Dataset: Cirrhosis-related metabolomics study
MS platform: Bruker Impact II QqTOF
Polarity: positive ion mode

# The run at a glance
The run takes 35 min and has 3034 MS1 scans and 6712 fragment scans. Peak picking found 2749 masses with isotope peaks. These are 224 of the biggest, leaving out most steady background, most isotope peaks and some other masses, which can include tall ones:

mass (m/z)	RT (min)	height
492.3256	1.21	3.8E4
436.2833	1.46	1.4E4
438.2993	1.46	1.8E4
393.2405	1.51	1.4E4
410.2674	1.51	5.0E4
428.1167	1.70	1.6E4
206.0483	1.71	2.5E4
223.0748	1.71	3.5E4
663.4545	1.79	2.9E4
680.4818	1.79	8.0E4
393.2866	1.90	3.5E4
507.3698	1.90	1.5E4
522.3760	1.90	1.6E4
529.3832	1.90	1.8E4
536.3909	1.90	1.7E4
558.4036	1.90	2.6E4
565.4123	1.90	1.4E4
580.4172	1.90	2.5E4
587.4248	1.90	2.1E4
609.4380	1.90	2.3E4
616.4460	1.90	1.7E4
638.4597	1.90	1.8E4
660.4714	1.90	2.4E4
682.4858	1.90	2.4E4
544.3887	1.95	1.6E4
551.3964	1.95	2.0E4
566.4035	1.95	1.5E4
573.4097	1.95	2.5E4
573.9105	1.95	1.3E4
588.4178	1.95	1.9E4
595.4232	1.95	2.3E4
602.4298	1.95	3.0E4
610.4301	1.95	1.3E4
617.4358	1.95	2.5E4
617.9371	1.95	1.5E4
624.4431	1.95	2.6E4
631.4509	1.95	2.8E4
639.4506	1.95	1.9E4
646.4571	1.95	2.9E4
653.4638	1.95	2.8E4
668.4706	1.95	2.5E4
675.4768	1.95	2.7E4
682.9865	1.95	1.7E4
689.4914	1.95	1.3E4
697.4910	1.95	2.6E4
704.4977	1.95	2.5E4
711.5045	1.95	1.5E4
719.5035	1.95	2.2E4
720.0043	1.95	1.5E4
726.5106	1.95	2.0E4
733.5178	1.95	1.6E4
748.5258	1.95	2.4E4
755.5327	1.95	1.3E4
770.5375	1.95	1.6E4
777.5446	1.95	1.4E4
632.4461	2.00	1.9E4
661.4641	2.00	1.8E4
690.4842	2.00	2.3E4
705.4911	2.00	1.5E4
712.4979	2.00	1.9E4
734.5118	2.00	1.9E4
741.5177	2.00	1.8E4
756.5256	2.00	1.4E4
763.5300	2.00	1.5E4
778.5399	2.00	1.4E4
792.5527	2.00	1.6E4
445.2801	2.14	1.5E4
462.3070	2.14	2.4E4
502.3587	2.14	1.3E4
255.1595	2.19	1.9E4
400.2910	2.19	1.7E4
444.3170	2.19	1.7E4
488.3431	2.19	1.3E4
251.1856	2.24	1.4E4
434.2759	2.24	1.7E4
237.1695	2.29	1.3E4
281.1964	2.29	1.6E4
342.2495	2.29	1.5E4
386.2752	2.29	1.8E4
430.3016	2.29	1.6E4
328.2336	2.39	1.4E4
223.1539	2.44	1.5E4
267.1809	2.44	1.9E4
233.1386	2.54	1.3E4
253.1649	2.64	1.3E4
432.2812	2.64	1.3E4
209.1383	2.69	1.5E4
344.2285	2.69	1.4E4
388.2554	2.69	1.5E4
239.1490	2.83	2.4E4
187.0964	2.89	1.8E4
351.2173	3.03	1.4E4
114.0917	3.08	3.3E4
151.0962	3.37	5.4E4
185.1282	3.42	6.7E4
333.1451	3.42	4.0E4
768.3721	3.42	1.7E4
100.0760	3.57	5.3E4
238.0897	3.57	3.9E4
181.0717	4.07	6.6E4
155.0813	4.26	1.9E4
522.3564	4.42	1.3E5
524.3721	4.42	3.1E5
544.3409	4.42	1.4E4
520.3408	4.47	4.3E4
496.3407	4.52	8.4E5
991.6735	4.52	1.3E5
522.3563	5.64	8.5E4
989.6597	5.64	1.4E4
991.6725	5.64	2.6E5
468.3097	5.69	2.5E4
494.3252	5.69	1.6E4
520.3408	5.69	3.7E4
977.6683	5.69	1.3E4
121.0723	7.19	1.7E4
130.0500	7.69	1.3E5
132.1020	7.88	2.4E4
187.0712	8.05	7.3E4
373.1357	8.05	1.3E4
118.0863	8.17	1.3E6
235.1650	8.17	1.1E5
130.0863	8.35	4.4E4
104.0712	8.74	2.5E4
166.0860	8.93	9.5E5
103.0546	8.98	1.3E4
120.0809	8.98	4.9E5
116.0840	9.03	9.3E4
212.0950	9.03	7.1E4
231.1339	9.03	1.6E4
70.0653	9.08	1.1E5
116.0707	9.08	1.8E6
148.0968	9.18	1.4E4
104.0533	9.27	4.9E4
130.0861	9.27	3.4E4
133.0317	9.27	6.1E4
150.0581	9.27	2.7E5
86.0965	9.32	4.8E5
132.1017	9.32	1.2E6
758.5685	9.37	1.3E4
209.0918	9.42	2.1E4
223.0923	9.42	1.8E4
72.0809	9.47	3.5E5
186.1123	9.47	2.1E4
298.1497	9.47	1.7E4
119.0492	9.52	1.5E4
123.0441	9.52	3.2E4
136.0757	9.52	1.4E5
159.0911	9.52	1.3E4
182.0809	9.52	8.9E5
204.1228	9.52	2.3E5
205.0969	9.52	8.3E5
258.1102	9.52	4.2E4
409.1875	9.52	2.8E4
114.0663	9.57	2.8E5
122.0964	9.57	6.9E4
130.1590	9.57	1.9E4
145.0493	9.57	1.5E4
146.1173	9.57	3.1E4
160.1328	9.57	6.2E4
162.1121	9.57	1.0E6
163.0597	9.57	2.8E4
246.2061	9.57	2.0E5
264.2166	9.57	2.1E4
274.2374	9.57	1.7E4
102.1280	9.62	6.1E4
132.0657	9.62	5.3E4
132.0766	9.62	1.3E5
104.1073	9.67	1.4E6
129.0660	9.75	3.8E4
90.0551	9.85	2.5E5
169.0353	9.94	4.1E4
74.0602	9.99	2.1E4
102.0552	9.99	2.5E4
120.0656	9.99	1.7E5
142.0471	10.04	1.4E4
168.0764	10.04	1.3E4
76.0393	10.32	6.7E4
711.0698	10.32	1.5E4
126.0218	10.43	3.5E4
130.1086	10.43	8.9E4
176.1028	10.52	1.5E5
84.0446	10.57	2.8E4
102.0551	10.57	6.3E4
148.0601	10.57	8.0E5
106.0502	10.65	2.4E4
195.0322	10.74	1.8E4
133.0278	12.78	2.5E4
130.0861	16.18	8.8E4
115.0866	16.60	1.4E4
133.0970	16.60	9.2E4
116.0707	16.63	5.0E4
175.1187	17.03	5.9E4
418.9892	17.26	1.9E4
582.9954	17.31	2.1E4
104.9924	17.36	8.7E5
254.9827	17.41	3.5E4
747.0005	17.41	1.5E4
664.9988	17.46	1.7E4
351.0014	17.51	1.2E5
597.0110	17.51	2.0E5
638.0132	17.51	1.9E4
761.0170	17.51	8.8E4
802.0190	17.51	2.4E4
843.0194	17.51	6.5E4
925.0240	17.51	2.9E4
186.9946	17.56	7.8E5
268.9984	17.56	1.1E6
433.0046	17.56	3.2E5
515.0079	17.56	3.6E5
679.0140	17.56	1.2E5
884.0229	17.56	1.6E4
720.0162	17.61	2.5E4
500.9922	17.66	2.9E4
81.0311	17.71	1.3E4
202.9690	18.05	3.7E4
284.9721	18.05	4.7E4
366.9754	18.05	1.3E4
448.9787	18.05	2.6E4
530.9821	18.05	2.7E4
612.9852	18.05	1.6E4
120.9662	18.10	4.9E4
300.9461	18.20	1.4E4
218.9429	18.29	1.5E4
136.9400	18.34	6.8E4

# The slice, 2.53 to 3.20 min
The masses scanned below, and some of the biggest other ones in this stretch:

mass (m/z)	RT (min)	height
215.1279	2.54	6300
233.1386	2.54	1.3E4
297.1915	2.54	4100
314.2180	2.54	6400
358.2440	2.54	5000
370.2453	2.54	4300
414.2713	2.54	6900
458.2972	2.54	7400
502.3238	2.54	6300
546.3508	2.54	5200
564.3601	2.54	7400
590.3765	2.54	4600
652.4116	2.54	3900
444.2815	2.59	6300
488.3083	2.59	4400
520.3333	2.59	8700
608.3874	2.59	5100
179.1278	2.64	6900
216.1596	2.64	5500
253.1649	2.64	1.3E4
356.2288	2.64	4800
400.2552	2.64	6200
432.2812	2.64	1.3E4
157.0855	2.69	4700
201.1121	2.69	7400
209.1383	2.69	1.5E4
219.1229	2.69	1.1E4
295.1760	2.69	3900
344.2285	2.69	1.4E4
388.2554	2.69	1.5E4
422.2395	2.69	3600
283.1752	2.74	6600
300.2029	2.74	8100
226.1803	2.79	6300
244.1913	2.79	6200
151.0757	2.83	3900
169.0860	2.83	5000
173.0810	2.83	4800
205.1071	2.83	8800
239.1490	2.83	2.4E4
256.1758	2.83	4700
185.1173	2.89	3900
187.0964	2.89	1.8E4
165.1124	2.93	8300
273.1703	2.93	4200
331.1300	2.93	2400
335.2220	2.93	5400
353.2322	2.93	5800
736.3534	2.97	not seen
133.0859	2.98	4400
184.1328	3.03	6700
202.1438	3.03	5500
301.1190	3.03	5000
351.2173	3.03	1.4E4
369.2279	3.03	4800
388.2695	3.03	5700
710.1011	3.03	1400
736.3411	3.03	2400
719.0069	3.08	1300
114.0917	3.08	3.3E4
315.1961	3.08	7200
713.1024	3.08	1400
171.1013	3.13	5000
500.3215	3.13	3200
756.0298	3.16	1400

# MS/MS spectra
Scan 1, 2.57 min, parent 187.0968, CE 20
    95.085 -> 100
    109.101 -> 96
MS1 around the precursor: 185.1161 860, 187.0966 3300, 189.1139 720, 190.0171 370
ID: Ion C9H15O4+, likely [M+H]+ of C9H14O4; structure open. This scan alone may not settle the call. Confidence 0.88.
Peak assignments:
95.085 C7H11+ (C2H4O4 lost)
109.101 C8H13+ (CH2O4 lost)

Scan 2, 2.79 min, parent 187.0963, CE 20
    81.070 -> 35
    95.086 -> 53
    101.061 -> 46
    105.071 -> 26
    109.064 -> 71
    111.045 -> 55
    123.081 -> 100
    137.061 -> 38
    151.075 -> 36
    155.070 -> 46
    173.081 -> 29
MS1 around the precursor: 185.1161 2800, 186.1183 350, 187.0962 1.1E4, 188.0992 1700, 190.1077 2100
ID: Ion C9H15O4+, likely [M+H]+ of C9H14O4; structure open. Confidence 0.87.
Peak assignments:
81.070 C6H9+
95.086 C7H11+ (C2H4O4 lost)
101.061 C5H9O2+ (C4H6O2 lost)
105.071 C8H9+
109.064 C7H9O+ (C2H6O3 lost)
111.045 C6H7O2+ (C3H8O2 lost)
123.081 C8H11O+ (CH2O2 + H2O lost)
137.061 C8H9O2+
151.075 C9H11O2+ (2 H2O lost)
155.070 C8H11O3+ (CH4O lost)
173.081 C8H13O4+ (CH2 lost)

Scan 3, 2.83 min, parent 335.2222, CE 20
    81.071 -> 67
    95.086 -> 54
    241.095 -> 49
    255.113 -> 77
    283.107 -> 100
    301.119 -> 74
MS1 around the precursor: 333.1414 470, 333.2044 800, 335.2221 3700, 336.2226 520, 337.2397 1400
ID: Ion formula probably C20H31O4+. Another ion of the same compound would help confirm this. Much of the strong signal is not assigned to this ion.

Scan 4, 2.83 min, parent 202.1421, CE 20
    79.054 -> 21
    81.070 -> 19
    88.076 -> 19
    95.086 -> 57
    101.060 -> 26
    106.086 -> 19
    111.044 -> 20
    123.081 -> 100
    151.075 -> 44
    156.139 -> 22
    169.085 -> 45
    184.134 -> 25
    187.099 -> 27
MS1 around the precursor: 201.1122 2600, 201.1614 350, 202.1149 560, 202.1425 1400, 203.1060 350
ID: The ion is C10H20NO3+. Confidence 0.99.
Peak assignments:
79.054 C6H7+
81.070 C6H9+
88.076 C4H10NO+
95.086 C7H11+
101.060 C5H9O2+
106.086 C4H12NO2+ (C6H8O lost)
111.044 C6H7O2+
123.081 C8H11O+
156.139 C9H18NO+ (CH2O2 lost)
184.134 C10H18NO2+ (H2O lost)

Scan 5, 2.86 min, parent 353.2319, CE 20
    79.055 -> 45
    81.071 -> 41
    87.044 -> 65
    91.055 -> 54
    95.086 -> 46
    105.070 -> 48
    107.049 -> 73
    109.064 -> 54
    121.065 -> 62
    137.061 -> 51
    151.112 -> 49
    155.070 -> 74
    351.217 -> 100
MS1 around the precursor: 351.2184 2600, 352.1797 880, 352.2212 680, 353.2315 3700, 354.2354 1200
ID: Ion C20H33O5+, likely [M+H]+ of C20H32O5; structure open. Confidence 0.71.
Peak assignments:
79.055 C6H7+
81.071 C6H9+
87.044 C4H7O2+
91.055 C7H7+
95.086 C7H11+
105.070 C8H9+
107.049 C7H7O+
109.064 C7H9O+
121.065 C8H9O+
137.061 C8H9O2+
151.112 C10H15O+
155.070 C8H11O3+

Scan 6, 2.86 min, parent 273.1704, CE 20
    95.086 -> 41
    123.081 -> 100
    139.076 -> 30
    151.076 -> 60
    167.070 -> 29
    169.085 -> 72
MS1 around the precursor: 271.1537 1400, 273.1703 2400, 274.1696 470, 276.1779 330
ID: Ion formula probably C14H25O5+. This scan alone may not settle the call. Confidence 0.72.
Peak assignments:
95.086 C7H11+
123.081 C8H11O+
139.076 C8H11O2+
169.085 C9H13O3+

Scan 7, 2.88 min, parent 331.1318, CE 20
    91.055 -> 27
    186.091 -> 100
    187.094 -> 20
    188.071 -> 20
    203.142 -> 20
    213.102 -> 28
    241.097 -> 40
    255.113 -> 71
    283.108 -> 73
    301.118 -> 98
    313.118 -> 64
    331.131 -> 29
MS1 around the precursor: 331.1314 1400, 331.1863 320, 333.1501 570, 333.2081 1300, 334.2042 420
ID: Ion formula probably C17H19N2O5+. Confidence 0.59.
Peak assignments:
91.055 C7H7+
186.091 C12H12NO+
188.071 C11H10NO2+
203.142 C14H19O+
213.102 C13H13N2O+
241.097 C14H13N2O2+ (C3H6O3 lost)
255.113 C15H15N2O2+ (C2H4O3 lost)
283.108 C16H15N2O3+ (CH4O2 lost)
301.118 C16H17N2O4+ (CH2O lost)
313.118 C17H17N2O4+ (H2O lost)
331.131 precursor

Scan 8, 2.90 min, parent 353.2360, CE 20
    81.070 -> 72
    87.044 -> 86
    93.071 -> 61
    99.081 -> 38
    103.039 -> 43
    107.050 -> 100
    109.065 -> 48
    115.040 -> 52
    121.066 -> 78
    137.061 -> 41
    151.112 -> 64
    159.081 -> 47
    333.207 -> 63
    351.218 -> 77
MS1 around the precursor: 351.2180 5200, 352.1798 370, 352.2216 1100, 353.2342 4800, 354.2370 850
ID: Ion formula probably C20H33O5+. This scan alone may not settle the call. Confidence 0.70.
Peak assignments:
81.070 C6H9+
87.044 C4H7O2+
93.071 C7H9+
99.081 C6H11O+
103.039 C4H7O3+
107.050 C7H7O+
109.065 C7H9O+
115.040 C5H7O3+
121.066 C8H9O+
137.061 C8H9O2+
151.112 C10H15O+
159.081 C11H11O+

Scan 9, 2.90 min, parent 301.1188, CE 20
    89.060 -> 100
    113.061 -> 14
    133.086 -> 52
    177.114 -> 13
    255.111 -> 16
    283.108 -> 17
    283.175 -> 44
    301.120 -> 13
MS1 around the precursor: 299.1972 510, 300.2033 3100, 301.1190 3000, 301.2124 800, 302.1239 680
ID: The ion is C16H17N2O4+. This scan alone may not settle the call. Confidence 0.97.
Peak assignments:
113.061 C6H9O2+
255.111 C15H15N2O2+ (CH2O2 lost)
283.108 C16H15N2O3+ (H2O lost)
301.120 precursor

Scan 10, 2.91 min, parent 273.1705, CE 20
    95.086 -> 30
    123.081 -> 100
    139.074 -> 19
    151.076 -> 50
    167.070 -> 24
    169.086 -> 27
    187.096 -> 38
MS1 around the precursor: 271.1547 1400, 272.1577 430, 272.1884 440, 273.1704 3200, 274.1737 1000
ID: Ion formula probably C14H25O5+. This scan alone may not settle the call. Confidence 0.72.
Peak assignments:
95.086 C7H11+
123.081 C8H11O+
139.074 C8H11O2+
169.086 C9H13O3+
187.096 C9H15O4+ (C5H10O lost)

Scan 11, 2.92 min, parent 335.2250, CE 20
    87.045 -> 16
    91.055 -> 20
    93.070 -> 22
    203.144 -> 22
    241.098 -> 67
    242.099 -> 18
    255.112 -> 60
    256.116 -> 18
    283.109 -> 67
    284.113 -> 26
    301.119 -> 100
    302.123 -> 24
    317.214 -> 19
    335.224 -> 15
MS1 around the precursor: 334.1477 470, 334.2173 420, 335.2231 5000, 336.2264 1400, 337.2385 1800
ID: Ion formula probably C20H31O4+. Another ion of the same compound would help confirm this. Much of the strong signal is not assigned to this ion.

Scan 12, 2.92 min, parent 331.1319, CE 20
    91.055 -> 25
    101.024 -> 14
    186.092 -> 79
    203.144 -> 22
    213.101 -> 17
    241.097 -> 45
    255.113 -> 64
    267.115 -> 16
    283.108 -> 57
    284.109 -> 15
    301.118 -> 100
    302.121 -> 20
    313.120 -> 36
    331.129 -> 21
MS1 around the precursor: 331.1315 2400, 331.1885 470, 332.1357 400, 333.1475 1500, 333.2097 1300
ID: Ion formula probably C17H19N2O5+. Confidence 0.59.
Peak assignments:
91.055 C7H7+
101.024 C4H5O3+
186.092 C12H12NO+
203.144 C14H19O+
213.101 C13H13N2O+
241.097 C14H13N2O2+ (C3H6O3 lost)
255.113 C15H15N2O2+ (C2H4O3 lost)
267.115 C16H15N2O2+ (CH2O2 + H2O lost)
283.108 C16H15N2O3+ (CH4O2 lost)
301.118 C16H17N2O4+ (CH2O lost)
313.120 C17H17N2O4+ (H2O lost)
331.129 precursor

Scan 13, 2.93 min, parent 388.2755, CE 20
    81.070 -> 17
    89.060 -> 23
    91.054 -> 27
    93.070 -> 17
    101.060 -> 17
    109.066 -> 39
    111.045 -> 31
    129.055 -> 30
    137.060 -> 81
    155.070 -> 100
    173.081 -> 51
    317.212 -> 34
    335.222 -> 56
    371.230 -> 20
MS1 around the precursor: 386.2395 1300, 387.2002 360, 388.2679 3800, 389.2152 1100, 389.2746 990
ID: Fragments with one fitting formula: 89.060 C4H9O2+. Often a marker: 89.060 (polyethylene glycol unit); isomers are possible. No formula scored well. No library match.

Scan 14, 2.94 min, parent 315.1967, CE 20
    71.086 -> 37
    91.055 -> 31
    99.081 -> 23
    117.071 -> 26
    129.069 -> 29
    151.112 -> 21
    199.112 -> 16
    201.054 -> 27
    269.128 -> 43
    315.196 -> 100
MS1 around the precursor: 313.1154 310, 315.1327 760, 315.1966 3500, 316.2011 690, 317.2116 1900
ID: The ion is C20H27O3+. Possibly formed in the source. Confidence 0.91.
Peak assignments:
71.086 C5H11+
91.055 C7H7+
99.081 C6H11O+
117.071 C9H9+
129.069 C10H9+
151.112 C10H15O+
199.112 C14H15O+
201.054 C12H9O3+
315.196 precursor

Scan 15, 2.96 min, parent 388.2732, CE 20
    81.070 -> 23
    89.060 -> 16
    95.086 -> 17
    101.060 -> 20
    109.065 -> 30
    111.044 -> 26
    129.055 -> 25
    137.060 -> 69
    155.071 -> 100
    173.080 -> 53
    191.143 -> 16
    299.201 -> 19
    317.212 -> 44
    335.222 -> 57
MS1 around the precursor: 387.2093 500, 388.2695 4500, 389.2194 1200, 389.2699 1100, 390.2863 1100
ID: Fragments with one fitting formula: 95.086 C7H11+, 89.060 C4H9O2+. Often a marker: 89.060 (polyethylene glycol unit); isomers are possible. Formula candidates: C20H38NO6+, score 0.19. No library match.

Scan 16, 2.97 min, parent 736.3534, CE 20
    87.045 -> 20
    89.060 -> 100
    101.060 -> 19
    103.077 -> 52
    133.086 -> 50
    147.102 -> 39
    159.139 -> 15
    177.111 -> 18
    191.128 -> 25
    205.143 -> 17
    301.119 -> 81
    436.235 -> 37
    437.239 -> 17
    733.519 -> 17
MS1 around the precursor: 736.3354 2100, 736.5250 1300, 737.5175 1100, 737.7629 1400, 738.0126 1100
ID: Fragments with one fitting formula: 89.060 C4H9O2+, 87.045 C4H7O2+. Often a marker: 89.060 (polyethylene glycol unit); isomers are possible. Formula candidates: C37H54NO14+, score 0.09. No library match.

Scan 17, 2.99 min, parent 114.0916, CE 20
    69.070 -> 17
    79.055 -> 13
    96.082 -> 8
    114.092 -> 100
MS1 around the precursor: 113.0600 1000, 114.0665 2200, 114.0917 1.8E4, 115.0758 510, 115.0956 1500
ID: [M+H]+ of C6H11NO, probably Caprolactam, OC1=NCCCCC1. Confidence 0.70.
Peak assignments:
69.070 C5H9+ (CH3NO lost)
79.055 C6H7+ (H2O + NH3 lost)
96.082 C6H10N+ (H2O lost)
114.092 precursor
Chance of each structure for C6H11NO [M+H]+:
Caprolactam, OC1=NCCCCC1, p=0.70
none of these, p=0.30

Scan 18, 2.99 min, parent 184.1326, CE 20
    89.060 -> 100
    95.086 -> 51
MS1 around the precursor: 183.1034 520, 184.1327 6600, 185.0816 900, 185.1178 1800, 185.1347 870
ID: Appears at about the same time as scan 4, which has this ion among its fragments, so it may be a piece formed before the scan. From this scan alone: The ion is C10H18NO2+. This scan alone may not settle the call. Confidence 0.98.
Peak assignments:
95.086 C7H11+ (C3H7NO2 lost)

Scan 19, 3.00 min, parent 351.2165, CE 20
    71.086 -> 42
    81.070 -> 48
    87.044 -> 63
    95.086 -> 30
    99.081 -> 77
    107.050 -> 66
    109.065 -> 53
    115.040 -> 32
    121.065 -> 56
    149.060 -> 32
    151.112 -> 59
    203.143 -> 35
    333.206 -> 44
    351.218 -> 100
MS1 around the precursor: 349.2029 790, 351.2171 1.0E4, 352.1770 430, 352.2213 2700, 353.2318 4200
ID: The ion is C20H31O5+. Confidence 1.00.
Peak assignments:
71.086 C5H11+
81.070 C6H9+
87.044 C4H7O2+
95.086 C7H11+
99.081 C6H11O+
107.050 C7H7O+
109.065 C7H9O+
115.040 C5H7O3+
121.065 C8H9O+
149.060 C9H9O2+
151.112 C10H15O+
203.143 C14H19O+
333.206 C20H29O4+ (H2O lost)
351.218 precursor
Chance of each structure for C20H30O5 [M+H]+:
15-dehydro-prostaglandin I2, CCCCCC(=O)C=CC1C(O)CC2OC(=CCCCC(=O)O)CC21, p=0.26
CCCCCC(=O)CCC1=C(CC2OC2CCCC(=O)O)C(=O)CC1 (in silico), p=0.03
none of these, p=0.71

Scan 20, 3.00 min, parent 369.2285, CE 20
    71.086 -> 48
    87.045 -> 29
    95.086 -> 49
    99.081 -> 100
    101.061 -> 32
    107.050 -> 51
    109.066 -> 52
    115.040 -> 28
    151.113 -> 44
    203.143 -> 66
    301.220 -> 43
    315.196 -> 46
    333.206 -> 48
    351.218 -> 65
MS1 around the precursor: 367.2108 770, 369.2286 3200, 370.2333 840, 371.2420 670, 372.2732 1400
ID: The ion is C20H33O6+. Another ion of the same compound would help confirm this. Confidence 0.96.
Peak assignments:
71.086 C5H11+
87.045 C4H7O2+
95.086 C7H11+
99.081 C6H11O+
101.061 C5H9O2+
107.050 C7H7O+
109.066 C7H9O+
115.040 C5H7O3+
151.113 C10H15O+
203.143 C14H19O+
315.196 C20H27O3+ (3 H2O lost)
333.206 C20H29O4+ (2 H2O lost)
351.218 C20H31O5+ (H2O lost)

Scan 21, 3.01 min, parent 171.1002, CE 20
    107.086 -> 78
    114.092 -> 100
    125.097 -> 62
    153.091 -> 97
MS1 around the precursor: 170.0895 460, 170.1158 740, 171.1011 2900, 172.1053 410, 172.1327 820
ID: Ion formula probably C9H15O3+. Confidence 0.75.
Peak assignments:
107.086 C8H11+ (CH2O2 + H2O lost)
125.097 C8H13O+ (CH2O2 lost)
153.091 C9H13O2+ (H2O lost)

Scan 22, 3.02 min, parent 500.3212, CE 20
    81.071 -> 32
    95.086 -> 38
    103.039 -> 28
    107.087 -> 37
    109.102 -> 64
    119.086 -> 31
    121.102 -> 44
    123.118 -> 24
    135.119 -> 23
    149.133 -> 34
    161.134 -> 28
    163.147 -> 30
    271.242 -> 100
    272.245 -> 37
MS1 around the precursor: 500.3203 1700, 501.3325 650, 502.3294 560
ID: Ion formula probably C26H46NO8+. Confidence 0.70.
Peak assignments:
81.071 C6H9+
95.086 C7H11+
103.039 C4H7O3+
107.087 C8H11+
109.102 C8H13+
119.086 C9H11+
121.102 C9H13+
123.118 C9H15+
135.119 C10H15+
149.133 C11H17+
161.134 C12H17+
163.147 C12H19+
271.242 C20H31+

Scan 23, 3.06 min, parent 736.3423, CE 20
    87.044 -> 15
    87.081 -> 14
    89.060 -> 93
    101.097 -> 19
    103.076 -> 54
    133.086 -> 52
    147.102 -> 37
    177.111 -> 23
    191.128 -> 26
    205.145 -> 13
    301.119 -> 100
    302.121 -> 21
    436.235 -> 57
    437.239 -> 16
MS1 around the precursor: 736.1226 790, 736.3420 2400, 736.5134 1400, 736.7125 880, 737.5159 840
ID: Fragments with one fitting formula: 89.060 C4H9O2+, 87.044 C4H7O2+. Often a marker: 89.060 (polyethylene glycol unit); isomers are possible. Formula candidates: C33H54NO17+, score 0.22. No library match. The spectrum may be mixed.

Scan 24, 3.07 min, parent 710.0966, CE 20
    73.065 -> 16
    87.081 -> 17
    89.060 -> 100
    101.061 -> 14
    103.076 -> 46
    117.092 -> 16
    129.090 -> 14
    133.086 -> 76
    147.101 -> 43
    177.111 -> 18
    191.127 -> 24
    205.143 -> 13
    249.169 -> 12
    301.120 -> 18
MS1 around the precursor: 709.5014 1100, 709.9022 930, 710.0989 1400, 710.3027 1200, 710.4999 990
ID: Fragments with one fitting formula: 89.060 C4H9O2+. Often a marker: 89.060 (polyethylene glycol unit); isomers are possible. No formula scored well. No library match. The spectrum may be mixed.

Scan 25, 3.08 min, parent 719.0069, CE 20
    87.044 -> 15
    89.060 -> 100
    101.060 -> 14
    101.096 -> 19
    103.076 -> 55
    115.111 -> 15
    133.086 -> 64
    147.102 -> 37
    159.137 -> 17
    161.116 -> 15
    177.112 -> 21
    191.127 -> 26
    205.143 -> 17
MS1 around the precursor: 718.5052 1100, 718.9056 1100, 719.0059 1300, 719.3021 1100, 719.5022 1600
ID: Fragments with one fitting formula: 89.060 C4H9O2+, 87.044 C4H7O2+. Often a marker: 89.060 (polyethylene glycol unit); isomers are possible. No formula scored well. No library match. The spectrum may be mixed.

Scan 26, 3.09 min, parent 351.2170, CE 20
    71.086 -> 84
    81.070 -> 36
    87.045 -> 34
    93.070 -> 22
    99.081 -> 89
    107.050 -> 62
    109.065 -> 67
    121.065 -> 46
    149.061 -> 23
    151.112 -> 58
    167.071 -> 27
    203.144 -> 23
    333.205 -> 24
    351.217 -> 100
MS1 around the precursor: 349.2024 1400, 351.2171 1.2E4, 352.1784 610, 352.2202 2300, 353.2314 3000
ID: Ion C20H31O5+, likely [M+H]+ of C20H30O5; structure open. Confidence 0.71.
Peak assignments:
71.086 C5H11+
81.070 C6H9+
87.045 C4H7O2+
93.070 C7H9+
99.081 C6H11O+
107.050 C7H7O+
109.065 C7H9O+
121.065 C8H9O+
149.061 C9H9O2+
151.112 C10H15O+
167.071 C9H11O3+
203.144 C14H19O+
333.205 C20H29O4+ (H2O lost)
351.217 precursor
Chance of each structure for C20H30O5 [M+H]+:
15-dehydro-prostaglandin I2, CCCCCC(=O)C=CC1C(O)CC2OC(=CCCCC(=O)O)CC21, p=0.26
CCCCCC(=O)CCC1=C(CC2OC2CCCC(=O)O)C(=O)CC1 (in silico), p=0.03
none of these, p=0.71

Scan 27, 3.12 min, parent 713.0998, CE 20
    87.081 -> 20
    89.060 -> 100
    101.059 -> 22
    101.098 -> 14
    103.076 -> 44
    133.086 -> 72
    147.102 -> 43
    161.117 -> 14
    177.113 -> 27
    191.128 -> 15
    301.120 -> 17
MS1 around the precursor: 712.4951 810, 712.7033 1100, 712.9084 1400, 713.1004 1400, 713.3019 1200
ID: Fragments with one fitting formula: 89.060 C4H9O2+. Often a marker: 89.060 (polyethylene glycol unit); isomers are possible. Formula candidates: C32H25O19+, score 0.39. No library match. The spectrum may be mixed.

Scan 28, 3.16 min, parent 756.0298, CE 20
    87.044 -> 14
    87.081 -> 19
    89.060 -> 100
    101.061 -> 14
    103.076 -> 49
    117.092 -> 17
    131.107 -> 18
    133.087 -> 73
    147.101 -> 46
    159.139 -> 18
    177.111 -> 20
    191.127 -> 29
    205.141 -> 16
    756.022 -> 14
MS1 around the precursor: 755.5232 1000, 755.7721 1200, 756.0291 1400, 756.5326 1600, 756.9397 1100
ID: Fragments with one fitting formula: 89.060 C4H9O2+, 87.044 C4H7O2+. Often a marker: 89.060 (polyethylene glycol unit); isomers are possible. No formula scored well. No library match. The spectrum may be mixed.

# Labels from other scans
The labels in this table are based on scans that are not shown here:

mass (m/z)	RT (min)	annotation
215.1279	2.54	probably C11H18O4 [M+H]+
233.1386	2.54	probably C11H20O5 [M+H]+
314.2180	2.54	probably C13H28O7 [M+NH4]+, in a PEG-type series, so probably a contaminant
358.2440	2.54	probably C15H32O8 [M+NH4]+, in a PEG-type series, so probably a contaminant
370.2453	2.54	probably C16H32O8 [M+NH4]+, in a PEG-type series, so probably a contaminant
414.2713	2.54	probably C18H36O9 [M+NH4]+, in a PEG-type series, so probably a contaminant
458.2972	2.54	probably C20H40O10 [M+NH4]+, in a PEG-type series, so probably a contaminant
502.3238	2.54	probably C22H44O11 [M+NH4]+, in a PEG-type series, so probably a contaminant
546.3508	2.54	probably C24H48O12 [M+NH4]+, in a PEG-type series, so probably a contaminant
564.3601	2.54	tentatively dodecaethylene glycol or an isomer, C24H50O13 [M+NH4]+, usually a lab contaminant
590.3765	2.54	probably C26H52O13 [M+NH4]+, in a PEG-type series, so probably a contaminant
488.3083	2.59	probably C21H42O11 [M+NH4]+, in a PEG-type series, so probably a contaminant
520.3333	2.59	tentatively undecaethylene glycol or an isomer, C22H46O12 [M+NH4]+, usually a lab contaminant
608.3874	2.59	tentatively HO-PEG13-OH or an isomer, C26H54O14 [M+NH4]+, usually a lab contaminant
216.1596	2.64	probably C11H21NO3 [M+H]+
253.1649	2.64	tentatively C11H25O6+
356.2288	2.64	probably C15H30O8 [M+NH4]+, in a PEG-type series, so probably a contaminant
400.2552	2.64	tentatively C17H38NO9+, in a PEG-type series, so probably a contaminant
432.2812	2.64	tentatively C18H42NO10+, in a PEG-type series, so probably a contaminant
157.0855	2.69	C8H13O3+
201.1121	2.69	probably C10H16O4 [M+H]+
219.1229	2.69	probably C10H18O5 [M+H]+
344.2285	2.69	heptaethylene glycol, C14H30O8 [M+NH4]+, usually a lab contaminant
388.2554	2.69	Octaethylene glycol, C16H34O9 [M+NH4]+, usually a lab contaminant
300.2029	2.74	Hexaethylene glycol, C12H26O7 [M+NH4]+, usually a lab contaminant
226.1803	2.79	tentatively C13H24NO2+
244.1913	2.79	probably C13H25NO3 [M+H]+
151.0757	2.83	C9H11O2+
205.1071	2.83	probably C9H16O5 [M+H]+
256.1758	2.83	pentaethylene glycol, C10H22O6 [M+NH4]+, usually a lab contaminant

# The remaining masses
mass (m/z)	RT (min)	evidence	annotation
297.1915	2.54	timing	probably [M+H]+ of the molecule that gives 314.2180 (C13H28O7), in a PEG-type series, so probably a contaminant
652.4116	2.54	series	probably a PEG-type polymer or detergent, one of a series 44.026 Da apart in neutral mass
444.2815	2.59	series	probably a PEG-type polymer or detergent, one of a series 44.026 Da apart in neutral mass
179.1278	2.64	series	probably a PEG-type polymer or detergent, one of a series 44.026 Da apart in neutral mass
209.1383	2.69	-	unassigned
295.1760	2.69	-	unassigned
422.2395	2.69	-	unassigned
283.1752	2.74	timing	probably [M+H]+ of the molecule that gives 300.2029 (Hexaethylene glycol), usually a lab contaminant
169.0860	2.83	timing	probably [M+H-2H2O]+ of the molecule that gives 205.1071 (C9H16O5)
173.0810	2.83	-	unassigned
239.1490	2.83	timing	probably [M+H]+ of the molecule that gives 256.1758 (pentaethylene glycol), usually a lab contaminant
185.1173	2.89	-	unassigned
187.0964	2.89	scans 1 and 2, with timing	probably [M+H-H2O]+ of the molecule that gives 205.1071 (C9H16O5)
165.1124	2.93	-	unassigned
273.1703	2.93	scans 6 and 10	tentatively C14H25O5+
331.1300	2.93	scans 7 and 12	tentatively C17H19N2O5+
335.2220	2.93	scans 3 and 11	tentatively C20H31O4+ (the spectrum may be mixed)
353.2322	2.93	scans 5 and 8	probably C20H32O5 [M+H]+
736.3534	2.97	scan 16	unassigned
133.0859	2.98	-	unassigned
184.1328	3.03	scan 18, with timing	C10H18NO2+, probably an in-source fragment of the molecule that gives 202.1438 (C10H20NO3+)
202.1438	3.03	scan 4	C10H20NO3+
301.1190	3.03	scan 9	probably C16H17N2O4+
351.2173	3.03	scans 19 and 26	probably C20H30O5 [M+H]+
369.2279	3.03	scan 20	probably C20H33O6+
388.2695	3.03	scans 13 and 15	unassigned
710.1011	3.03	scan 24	unassigned
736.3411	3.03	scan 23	unassigned
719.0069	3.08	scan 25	unassigned
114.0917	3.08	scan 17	likely Caprolactam, C6H11NO [M+H]+, usually a lab contaminant
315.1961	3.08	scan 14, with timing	C20H27O3+, probably an in-source fragment of the molecule that gives 369.2279 (C20H33O6+)
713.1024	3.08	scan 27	unassigned
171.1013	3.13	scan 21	tentatively C9H15O3+
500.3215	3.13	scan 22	tentatively C26H46NO8+
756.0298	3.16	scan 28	unassigned

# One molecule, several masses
- At 2.54 min, 2 masses probably come from one molecule, C13H28O7, in a PEG-type series, so probably a contaminant: 314.2180 [M+NH4]+ and 297.1915 [M+H]+.
- At 2.74 min, 2 masses probably come from one molecule, Hexaethylene glycol (C12H26O7), usually a lab contaminant: 300.2029 [M+NH4]+ and 283.1752 [M+H]+.
- At 2.83 min, 2 masses probably come from one molecule, pentaethylene glycol (C10H22O6), usually a lab contaminant: 256.1758 [M+NH4]+ and 239.1490 [M+H]+.
- At 2.83 min, 3 masses probably come from one molecule, C9H16O5: 205.1071 [M+H]+, 187.0964 [M+H-H2O]+ and 169.0860 [M+H-2H2O]+.